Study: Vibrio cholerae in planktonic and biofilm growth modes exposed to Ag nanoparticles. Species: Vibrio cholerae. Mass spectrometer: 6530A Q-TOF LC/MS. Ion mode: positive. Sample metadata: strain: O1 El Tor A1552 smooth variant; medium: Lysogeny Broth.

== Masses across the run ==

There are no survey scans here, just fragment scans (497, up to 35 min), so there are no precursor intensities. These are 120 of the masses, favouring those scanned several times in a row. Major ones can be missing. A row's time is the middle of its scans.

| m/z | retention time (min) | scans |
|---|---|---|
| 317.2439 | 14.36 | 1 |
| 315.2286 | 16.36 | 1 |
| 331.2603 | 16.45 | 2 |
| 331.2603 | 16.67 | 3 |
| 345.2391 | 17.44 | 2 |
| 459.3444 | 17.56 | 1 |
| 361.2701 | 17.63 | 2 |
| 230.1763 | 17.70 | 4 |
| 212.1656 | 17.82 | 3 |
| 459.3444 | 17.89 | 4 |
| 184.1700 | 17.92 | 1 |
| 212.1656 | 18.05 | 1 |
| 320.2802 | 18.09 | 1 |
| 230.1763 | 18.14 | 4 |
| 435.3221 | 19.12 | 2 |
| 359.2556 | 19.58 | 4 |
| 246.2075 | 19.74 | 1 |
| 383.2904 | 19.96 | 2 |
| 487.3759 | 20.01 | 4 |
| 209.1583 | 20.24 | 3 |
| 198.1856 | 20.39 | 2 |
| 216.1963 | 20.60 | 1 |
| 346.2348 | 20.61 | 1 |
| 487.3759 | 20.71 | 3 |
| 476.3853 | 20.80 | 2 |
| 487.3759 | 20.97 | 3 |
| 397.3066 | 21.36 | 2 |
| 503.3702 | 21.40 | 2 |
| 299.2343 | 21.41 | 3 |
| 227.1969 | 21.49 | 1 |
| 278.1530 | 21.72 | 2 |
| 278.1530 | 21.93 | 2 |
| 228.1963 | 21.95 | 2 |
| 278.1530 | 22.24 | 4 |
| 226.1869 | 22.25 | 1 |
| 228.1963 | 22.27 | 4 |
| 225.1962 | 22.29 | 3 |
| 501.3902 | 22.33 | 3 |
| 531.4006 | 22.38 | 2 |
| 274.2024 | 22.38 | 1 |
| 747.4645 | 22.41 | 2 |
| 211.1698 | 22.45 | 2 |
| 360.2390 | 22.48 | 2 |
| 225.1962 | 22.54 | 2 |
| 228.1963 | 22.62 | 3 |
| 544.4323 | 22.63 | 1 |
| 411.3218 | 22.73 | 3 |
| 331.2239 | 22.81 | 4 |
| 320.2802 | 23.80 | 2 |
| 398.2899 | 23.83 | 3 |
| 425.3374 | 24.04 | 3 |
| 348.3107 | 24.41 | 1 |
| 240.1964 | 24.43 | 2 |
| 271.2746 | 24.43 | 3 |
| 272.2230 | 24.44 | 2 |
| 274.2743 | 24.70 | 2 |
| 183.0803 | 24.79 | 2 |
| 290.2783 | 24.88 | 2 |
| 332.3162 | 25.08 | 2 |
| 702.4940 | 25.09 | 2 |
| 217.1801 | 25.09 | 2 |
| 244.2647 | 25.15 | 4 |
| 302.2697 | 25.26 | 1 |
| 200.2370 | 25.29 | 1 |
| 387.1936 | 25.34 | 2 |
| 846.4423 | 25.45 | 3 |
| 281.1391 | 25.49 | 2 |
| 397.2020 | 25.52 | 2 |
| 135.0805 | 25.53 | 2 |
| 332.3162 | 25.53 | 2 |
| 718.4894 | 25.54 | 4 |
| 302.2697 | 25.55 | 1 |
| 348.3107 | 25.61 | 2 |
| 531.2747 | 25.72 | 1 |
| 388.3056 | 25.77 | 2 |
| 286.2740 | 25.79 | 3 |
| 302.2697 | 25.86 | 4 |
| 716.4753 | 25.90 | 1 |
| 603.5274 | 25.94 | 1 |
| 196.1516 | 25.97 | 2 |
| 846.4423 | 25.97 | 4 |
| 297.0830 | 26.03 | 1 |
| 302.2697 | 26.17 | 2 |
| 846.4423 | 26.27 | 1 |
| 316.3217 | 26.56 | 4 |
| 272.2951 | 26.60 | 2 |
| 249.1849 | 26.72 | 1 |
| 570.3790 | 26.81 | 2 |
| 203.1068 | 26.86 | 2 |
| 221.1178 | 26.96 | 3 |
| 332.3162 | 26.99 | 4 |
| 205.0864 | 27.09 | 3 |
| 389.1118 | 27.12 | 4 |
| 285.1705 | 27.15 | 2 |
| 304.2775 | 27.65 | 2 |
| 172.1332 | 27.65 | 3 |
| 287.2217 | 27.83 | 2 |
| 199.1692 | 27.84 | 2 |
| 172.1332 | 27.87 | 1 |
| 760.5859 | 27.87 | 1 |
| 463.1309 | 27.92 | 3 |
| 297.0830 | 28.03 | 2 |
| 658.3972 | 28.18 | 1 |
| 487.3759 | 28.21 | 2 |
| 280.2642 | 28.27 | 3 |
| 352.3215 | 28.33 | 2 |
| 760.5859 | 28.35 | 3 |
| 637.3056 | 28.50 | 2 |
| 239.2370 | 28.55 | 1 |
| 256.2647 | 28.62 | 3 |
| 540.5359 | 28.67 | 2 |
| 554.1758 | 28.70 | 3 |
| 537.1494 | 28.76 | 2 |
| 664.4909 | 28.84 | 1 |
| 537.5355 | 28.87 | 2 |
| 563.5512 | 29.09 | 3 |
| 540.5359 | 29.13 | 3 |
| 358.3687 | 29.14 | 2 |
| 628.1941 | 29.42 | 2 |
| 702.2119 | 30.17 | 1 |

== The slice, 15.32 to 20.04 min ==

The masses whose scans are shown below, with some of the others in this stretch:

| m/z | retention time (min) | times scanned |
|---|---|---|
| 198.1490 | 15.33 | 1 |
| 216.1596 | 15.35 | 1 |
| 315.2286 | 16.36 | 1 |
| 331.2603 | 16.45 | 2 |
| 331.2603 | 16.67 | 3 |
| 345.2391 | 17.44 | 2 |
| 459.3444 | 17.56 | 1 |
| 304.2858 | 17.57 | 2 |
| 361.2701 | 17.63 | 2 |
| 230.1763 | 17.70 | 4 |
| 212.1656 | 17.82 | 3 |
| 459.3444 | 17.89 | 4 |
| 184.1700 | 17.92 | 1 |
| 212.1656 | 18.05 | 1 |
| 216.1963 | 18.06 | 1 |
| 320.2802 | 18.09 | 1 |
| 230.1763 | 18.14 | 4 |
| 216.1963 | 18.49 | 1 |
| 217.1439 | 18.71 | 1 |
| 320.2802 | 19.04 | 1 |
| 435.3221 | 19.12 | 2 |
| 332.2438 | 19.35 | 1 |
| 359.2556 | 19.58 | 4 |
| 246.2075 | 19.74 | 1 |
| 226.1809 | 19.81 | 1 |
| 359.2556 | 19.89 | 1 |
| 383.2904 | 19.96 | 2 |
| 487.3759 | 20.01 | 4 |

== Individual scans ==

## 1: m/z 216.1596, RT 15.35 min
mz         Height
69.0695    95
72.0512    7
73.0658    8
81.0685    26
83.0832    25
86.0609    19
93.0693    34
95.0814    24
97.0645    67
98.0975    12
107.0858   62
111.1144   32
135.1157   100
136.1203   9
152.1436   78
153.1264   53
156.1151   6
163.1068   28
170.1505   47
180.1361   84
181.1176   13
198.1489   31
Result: C11H22NO3+; most likely C11H21NO3 as [M+H]+. No structure assigned. Class: Fatty Acyls.
Candidates for C11H21NO3 [M+H]+, with the chance of each: 11-amino-11-oxoundecanoic acid, NC(=O)CCCCCCCCCC(=O)O (in silico), p=18%; not listed, p=82%
Assigned peaks: m/z 198.1489 C11H20NO2+ loss of H2O; m/z 153.1264 C10H17O+ loss of CH5NO2; m/z 152.1436 C10H18N+ loss of CH2O2 + H2O; m/z 135.1157 C10H15+; m/z 107.0858 C8H11+; m/z 97.0645 C6H9O+ loss of C5H13NO2; m/z 93.0693 C7H9+; m/z 69.0695 C5H9+ loss of C6H13NO3

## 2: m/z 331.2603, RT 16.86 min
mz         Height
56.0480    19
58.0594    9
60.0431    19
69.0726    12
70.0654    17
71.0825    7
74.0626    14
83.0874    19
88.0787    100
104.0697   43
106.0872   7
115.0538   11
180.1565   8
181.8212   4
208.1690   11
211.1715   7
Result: Best ion formula, uncertain: C17H35N2O4+. This scan alone may not settle the call. Some main peaks are unassigned, so the spectrum may be mixed.

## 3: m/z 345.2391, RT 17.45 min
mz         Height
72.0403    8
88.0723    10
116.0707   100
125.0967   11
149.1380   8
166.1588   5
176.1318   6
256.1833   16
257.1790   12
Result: Best ion formula, uncertain: C17H33N2O5+. This scan alone may not settle the call.
Assigned peaks: m/z 166.1588 C11H20N+ loss of C6H13NO5; m/z 125.0967 C8H13O+; m/z 116.0707 C5H10NO2+

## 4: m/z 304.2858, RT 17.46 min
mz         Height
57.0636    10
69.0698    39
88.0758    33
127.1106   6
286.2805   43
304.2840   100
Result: Best ion formula, uncertain: C17H38NO3+. This scan alone may not settle the call.
Assigned peaks: m/z 304.2840 precursor; m/z 127.1106 C8H15O+; m/z 88.0758 C4H10NO+; m/z 69.0698 C5H9+

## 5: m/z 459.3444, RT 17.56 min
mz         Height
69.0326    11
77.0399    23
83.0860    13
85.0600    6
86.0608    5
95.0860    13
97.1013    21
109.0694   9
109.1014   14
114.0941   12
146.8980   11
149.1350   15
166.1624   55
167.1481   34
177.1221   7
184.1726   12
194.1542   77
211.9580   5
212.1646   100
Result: Best ion formula, uncertain: C24H47N2O6+.
Assigned peaks: m/z 212.1646 C12H22NO2+; m/z 194.1542 C12H20NO+; m/z 177.1221 C7H17N2O3+; m/z 109.1014 C8H13+; m/z 97.1013 C7H13+; m/z 95.0860 C7H11+; m/z 86.0608 C4H8NO+; m/z 83.0860 C6H11+; m/z 69.0326 C4H5O+

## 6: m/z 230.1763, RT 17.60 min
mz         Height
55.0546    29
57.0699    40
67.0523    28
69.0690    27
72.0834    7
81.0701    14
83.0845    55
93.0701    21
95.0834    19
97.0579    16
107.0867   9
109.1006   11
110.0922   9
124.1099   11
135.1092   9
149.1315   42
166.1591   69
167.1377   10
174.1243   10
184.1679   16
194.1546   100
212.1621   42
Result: C12H24NO3+; most likely C12H23NO3 as [M+H]+. No structure assigned. Class: Fatty Acyls.
Candidates for C12H23NO3 [M+H]+, with the chance of each: 12-amino-12-oxododecanoic acid, NC(=O)CCCCCCCCCCC(=O)O (in silico), p=20%; not listed, p=80%
Assigned peaks: m/z 166.1591 C11H20N+ loss of CH2O2 + H2O; m/z 149.1315 C11H17+; m/z 109.1006 C8H13+ loss of C4H11NO3; m/z 93.0701 C7H9+; m/z 83.0845 C6H11+ loss of C6H13NO3; m/z 81.0701 C6H9+ loss of C6H15NO3; m/z 69.0690 C5H9+ loss of C7H15NO3; m/z 57.0699 C4H9+ loss of C8H15NO3; m/z 55.0546 C4H7+ loss of C8H17NO3

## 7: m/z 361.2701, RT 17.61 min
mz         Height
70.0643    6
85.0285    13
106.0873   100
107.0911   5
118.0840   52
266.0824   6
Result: Low-mass fragments fit 85.0285 C4H5O2+, 70.0643 C4H8N+.

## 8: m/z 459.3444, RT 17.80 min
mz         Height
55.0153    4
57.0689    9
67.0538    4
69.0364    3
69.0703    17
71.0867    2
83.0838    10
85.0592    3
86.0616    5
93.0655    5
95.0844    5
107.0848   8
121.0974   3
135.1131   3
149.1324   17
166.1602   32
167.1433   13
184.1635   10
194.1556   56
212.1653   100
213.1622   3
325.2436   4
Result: The ion is C24H47N2O6+. Another ion of the same compound would help confirm this.

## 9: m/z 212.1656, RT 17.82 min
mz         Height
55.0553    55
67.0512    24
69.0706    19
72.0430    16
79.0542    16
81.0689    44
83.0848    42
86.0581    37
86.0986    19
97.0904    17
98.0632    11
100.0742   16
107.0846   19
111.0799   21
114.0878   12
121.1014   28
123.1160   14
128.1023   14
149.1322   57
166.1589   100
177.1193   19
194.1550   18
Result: The ion is C12H22NO2+.
Assigned peaks: m/z 166.1589 C11H20N+ loss of CH2O2; m/z 149.1322 C11H17+ loss of CH5NO2; m/z 123.1160 C9H15+ loss of C3H7NO2; m/z 121.1014 C9H13+ loss of C3H9NO2; m/z 111.0799 C7H11O+ loss of C5H11NO; m/z 107.0846 C8H11+ loss of C4H11NO2; m/z 83.0848 C6H11+ loss of C6H11NO2; m/z 81.0689 C6H9+ loss of C6H13NO2; m/z 79.0542 C6H7+ loss of C6H15NO2; m/z 69.0706 C5H9+ loss of C7H13NO2

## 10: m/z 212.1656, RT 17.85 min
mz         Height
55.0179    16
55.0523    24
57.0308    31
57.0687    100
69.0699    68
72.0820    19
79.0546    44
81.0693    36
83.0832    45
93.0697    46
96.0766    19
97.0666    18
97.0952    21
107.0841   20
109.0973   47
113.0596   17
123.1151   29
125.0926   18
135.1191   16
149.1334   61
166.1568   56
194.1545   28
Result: The ion is C12H22NO2+.

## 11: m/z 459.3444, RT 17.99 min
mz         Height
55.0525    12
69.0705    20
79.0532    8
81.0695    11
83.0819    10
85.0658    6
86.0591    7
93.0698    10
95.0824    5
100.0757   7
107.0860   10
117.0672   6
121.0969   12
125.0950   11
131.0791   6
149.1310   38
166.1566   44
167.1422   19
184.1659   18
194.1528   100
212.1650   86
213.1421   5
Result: Best ion formula, uncertain: C24H47N2O6+.
Assigned peaks: m/z 212.1650 C12H22NO2+; m/z 194.1528 C12H20NO+; m/z 167.1422 C11H19O+; m/z 125.0950 C8H13O+; m/z 121.0969 C4H13N2O2+; m/z 107.0860 C8H11+; m/z 100.0757 C5H10NO+; m/z 93.0698 C7H9+; m/z 86.0591 C4H8NO+; m/z 81.0695 C6H9+; m/z 79.0532 C6H7+; m/z 69.0705 C5H9+

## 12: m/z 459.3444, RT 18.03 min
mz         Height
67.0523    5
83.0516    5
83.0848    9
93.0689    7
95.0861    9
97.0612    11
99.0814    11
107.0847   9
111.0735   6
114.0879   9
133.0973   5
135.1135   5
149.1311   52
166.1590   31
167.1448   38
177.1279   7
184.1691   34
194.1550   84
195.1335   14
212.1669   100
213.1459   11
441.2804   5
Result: The ion is C24H47N2O6+. Another ion of the same compound would help confirm this.

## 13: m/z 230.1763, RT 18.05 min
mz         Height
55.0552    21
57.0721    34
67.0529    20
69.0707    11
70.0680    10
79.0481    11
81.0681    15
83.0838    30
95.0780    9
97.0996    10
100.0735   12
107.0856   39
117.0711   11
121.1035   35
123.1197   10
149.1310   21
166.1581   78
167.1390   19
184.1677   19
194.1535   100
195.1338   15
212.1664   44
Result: The ion is C12H24NO3+. This scan alone may not settle the call.

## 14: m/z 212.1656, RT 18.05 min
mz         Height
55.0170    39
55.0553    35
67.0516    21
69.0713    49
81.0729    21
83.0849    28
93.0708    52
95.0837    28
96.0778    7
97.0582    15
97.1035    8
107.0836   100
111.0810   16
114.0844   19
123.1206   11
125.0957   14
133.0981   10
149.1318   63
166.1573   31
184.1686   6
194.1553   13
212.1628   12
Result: The ion is C12H22NO2+. This scan alone may not settle the call.

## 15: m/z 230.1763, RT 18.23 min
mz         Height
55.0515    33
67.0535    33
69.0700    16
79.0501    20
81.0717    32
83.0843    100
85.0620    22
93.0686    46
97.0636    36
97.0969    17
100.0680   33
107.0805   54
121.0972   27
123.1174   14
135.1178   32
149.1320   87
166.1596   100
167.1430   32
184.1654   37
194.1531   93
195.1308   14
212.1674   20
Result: Best ion formula, uncertain: C12H24NO3+. This scan alone may not settle the call.

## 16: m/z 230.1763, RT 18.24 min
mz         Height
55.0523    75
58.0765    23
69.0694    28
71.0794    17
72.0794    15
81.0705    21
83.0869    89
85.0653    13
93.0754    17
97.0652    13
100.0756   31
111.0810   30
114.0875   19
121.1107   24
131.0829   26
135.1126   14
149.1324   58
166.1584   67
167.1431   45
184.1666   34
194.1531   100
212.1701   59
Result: The ion is C12H24NO3+. Another ion of the same compound would help confirm this.

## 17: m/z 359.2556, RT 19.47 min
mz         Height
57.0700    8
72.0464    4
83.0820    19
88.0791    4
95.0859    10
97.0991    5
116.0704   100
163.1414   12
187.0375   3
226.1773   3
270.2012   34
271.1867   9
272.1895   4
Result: Best ion formula, uncertain: C18H35N2O5+. This scan alone may not settle the call.
Assigned peaks: m/z 116.0704 C5H10NO2+; m/z 95.0859 C7H11+; m/z 57.0700 C4H9+

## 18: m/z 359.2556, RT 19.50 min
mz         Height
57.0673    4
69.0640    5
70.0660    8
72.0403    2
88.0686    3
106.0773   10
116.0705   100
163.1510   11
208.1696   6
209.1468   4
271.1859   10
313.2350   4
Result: Best ion formula, uncertain: C18H35N2O5+. This scan alone may not settle the call.
Assigned peaks: m/z 208.1696 C13H22NO+ loss of C5H13NO4; m/z 116.0705 C5H10NO2+; m/z 106.0773 C8H10+•

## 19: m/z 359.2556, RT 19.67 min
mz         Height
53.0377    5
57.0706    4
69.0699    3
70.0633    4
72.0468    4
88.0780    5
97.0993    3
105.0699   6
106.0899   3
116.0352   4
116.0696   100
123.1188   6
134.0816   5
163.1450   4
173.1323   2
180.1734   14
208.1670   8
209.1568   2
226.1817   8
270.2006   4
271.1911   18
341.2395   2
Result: Tentative formulas, best first: C18H35N2O5+, score 0.76. If right, neutral C18H34N2O5, [M+H]+. If C18H35N2O5+: peaks explained: 271.1911 C15H27O4+, 180.1734 C12H22N+, 134.0816 C5H12NO3+, 116.0696 C5H10NO2+, 105.0699 C8H9+, 57.0706 C4H9+, 53.0377 C4H5+.

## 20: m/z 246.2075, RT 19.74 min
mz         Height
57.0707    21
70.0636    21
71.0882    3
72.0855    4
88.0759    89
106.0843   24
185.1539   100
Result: C13H28NO3+; most likely C13H27NO3 as [M+H]+. No structure assigned. Class: Fatty Acyls.
Candidates for C13H27NO3 [M+H]+, with the chance of each: N,N-bis(2-hydroxyethyl)nonanamide, CCCCCCCCC(=O)N(CCO)CCO, p=28%; 2-(2-hydroxyethylamino)ethyl nonanoate, CCCCCCCCC(=O)OCCNCCO, p=7%; not listed, p=65%
Assigned peaks: m/z 185.1539 C11H21O2+ loss of C2H7NO; m/z 88.0759 C4H10NO+ loss of C9H18O2

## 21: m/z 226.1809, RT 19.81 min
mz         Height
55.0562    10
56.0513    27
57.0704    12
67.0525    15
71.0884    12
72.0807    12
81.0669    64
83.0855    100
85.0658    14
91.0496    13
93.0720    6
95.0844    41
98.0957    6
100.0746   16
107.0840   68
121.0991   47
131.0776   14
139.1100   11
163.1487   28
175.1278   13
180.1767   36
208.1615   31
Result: The ion is C13H24NO2+. Some main peaks are unassigned, so the spectrum may be mixed.

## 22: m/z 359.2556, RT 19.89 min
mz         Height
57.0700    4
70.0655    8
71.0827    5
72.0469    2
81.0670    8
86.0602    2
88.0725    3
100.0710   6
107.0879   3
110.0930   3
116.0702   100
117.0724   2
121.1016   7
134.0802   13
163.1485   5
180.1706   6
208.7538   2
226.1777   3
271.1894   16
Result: Best ion formula, uncertain: C18H35N2O5+. This scan alone may not settle the call.
Assigned peaks: m/z 271.1894 C15H27O4+ loss of C3H8N2O; m/z 163.1485 C12H19+ loss of C6H16N2O5; m/z 134.0802 C5H12NO3+; m/z 121.1016 C9H13+; m/z 116.0702 C5H10NO2+; m/z 70.0655 C4H8N+

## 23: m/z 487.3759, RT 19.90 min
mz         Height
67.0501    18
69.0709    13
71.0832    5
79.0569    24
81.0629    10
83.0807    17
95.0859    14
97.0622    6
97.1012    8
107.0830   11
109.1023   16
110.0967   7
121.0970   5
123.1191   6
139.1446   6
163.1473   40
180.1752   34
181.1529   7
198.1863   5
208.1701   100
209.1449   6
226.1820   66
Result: Low-mass fragments fit 163.1473 C12H19+, 110.0967 C7H12N+, 97.1012 C7H13+, 95.0859 C7H11+.

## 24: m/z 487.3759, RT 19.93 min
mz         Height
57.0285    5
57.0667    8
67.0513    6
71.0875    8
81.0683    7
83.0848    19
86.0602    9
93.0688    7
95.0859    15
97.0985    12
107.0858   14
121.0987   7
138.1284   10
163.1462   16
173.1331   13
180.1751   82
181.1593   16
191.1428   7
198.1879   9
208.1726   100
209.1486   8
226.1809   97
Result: Best ion formula, uncertain: C26H51N2O6+.
Assigned peaks: m/z 226.1809 C13H24NO2+; m/z 209.1486 C8H21N2O4+; m/z 191.1428 C13H19O+; m/z 181.1593 C12H21O+; m/z 180.1751 C12H22N+; m/z 107.0858 C8H11+; m/z 95.0859 C7H11+; m/z 93.0688 C7H9+; m/z 86.0602 C4H8NO+; m/z 83.0848 C6H11+

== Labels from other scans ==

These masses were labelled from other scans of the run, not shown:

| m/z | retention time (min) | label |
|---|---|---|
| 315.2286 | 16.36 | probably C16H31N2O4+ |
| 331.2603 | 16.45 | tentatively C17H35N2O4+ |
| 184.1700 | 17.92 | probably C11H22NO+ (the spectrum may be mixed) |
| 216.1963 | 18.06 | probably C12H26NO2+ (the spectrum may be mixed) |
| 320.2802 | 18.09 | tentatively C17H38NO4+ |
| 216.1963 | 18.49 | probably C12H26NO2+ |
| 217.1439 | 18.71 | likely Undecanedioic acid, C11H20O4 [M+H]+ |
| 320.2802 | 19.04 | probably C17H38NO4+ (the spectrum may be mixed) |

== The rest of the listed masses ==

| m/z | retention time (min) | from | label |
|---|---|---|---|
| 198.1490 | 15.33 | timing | probably [M+H-H2O]+ of the molecule that gives 216.1596 (C11H21NO3) |
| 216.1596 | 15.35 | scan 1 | probably C11H21NO3 [M+H]+ |
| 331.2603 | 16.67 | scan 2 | tentatively C17H35N2O4+ (the spectrum may be mixed) |
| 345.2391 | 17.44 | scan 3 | tentatively C17H33N2O5+ |
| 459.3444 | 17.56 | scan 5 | tentatively C24H47N2O6+ |
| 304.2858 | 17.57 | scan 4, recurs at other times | tentatively C17H38NO3+ (perhaps background, or a peak's tail) |
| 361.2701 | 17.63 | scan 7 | unknown |
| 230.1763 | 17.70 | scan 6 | probably C12H23NO3 [M+H]+ |
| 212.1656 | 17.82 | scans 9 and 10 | C12H22NO2+ |
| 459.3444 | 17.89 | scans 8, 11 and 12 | probably C24H47N2O6+ |
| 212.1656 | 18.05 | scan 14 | probably C12H22NO2+ |
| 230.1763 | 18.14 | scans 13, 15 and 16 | probably C12H24NO3+ |
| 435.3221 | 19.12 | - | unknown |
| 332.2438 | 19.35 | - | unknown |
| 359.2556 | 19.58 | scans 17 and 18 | tentatively C18H35N2O5+ |
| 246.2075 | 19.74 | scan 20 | probably C13H27NO3 [M+H]+ |
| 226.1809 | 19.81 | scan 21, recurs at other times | probably C13H24NO2+ (the spectrum may be mixed) (perhaps background, or a peak's tail) |
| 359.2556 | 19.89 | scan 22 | tentatively C18H35N2O5+ |
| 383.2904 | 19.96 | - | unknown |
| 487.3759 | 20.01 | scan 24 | tentatively C26H51N2O6+ |

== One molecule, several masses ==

- At 15.35 min, 2 masses probably come from one molecule, C11H21NO3: 216.1596 [M+H]+ and 198.1490 [M+H-H2O]+.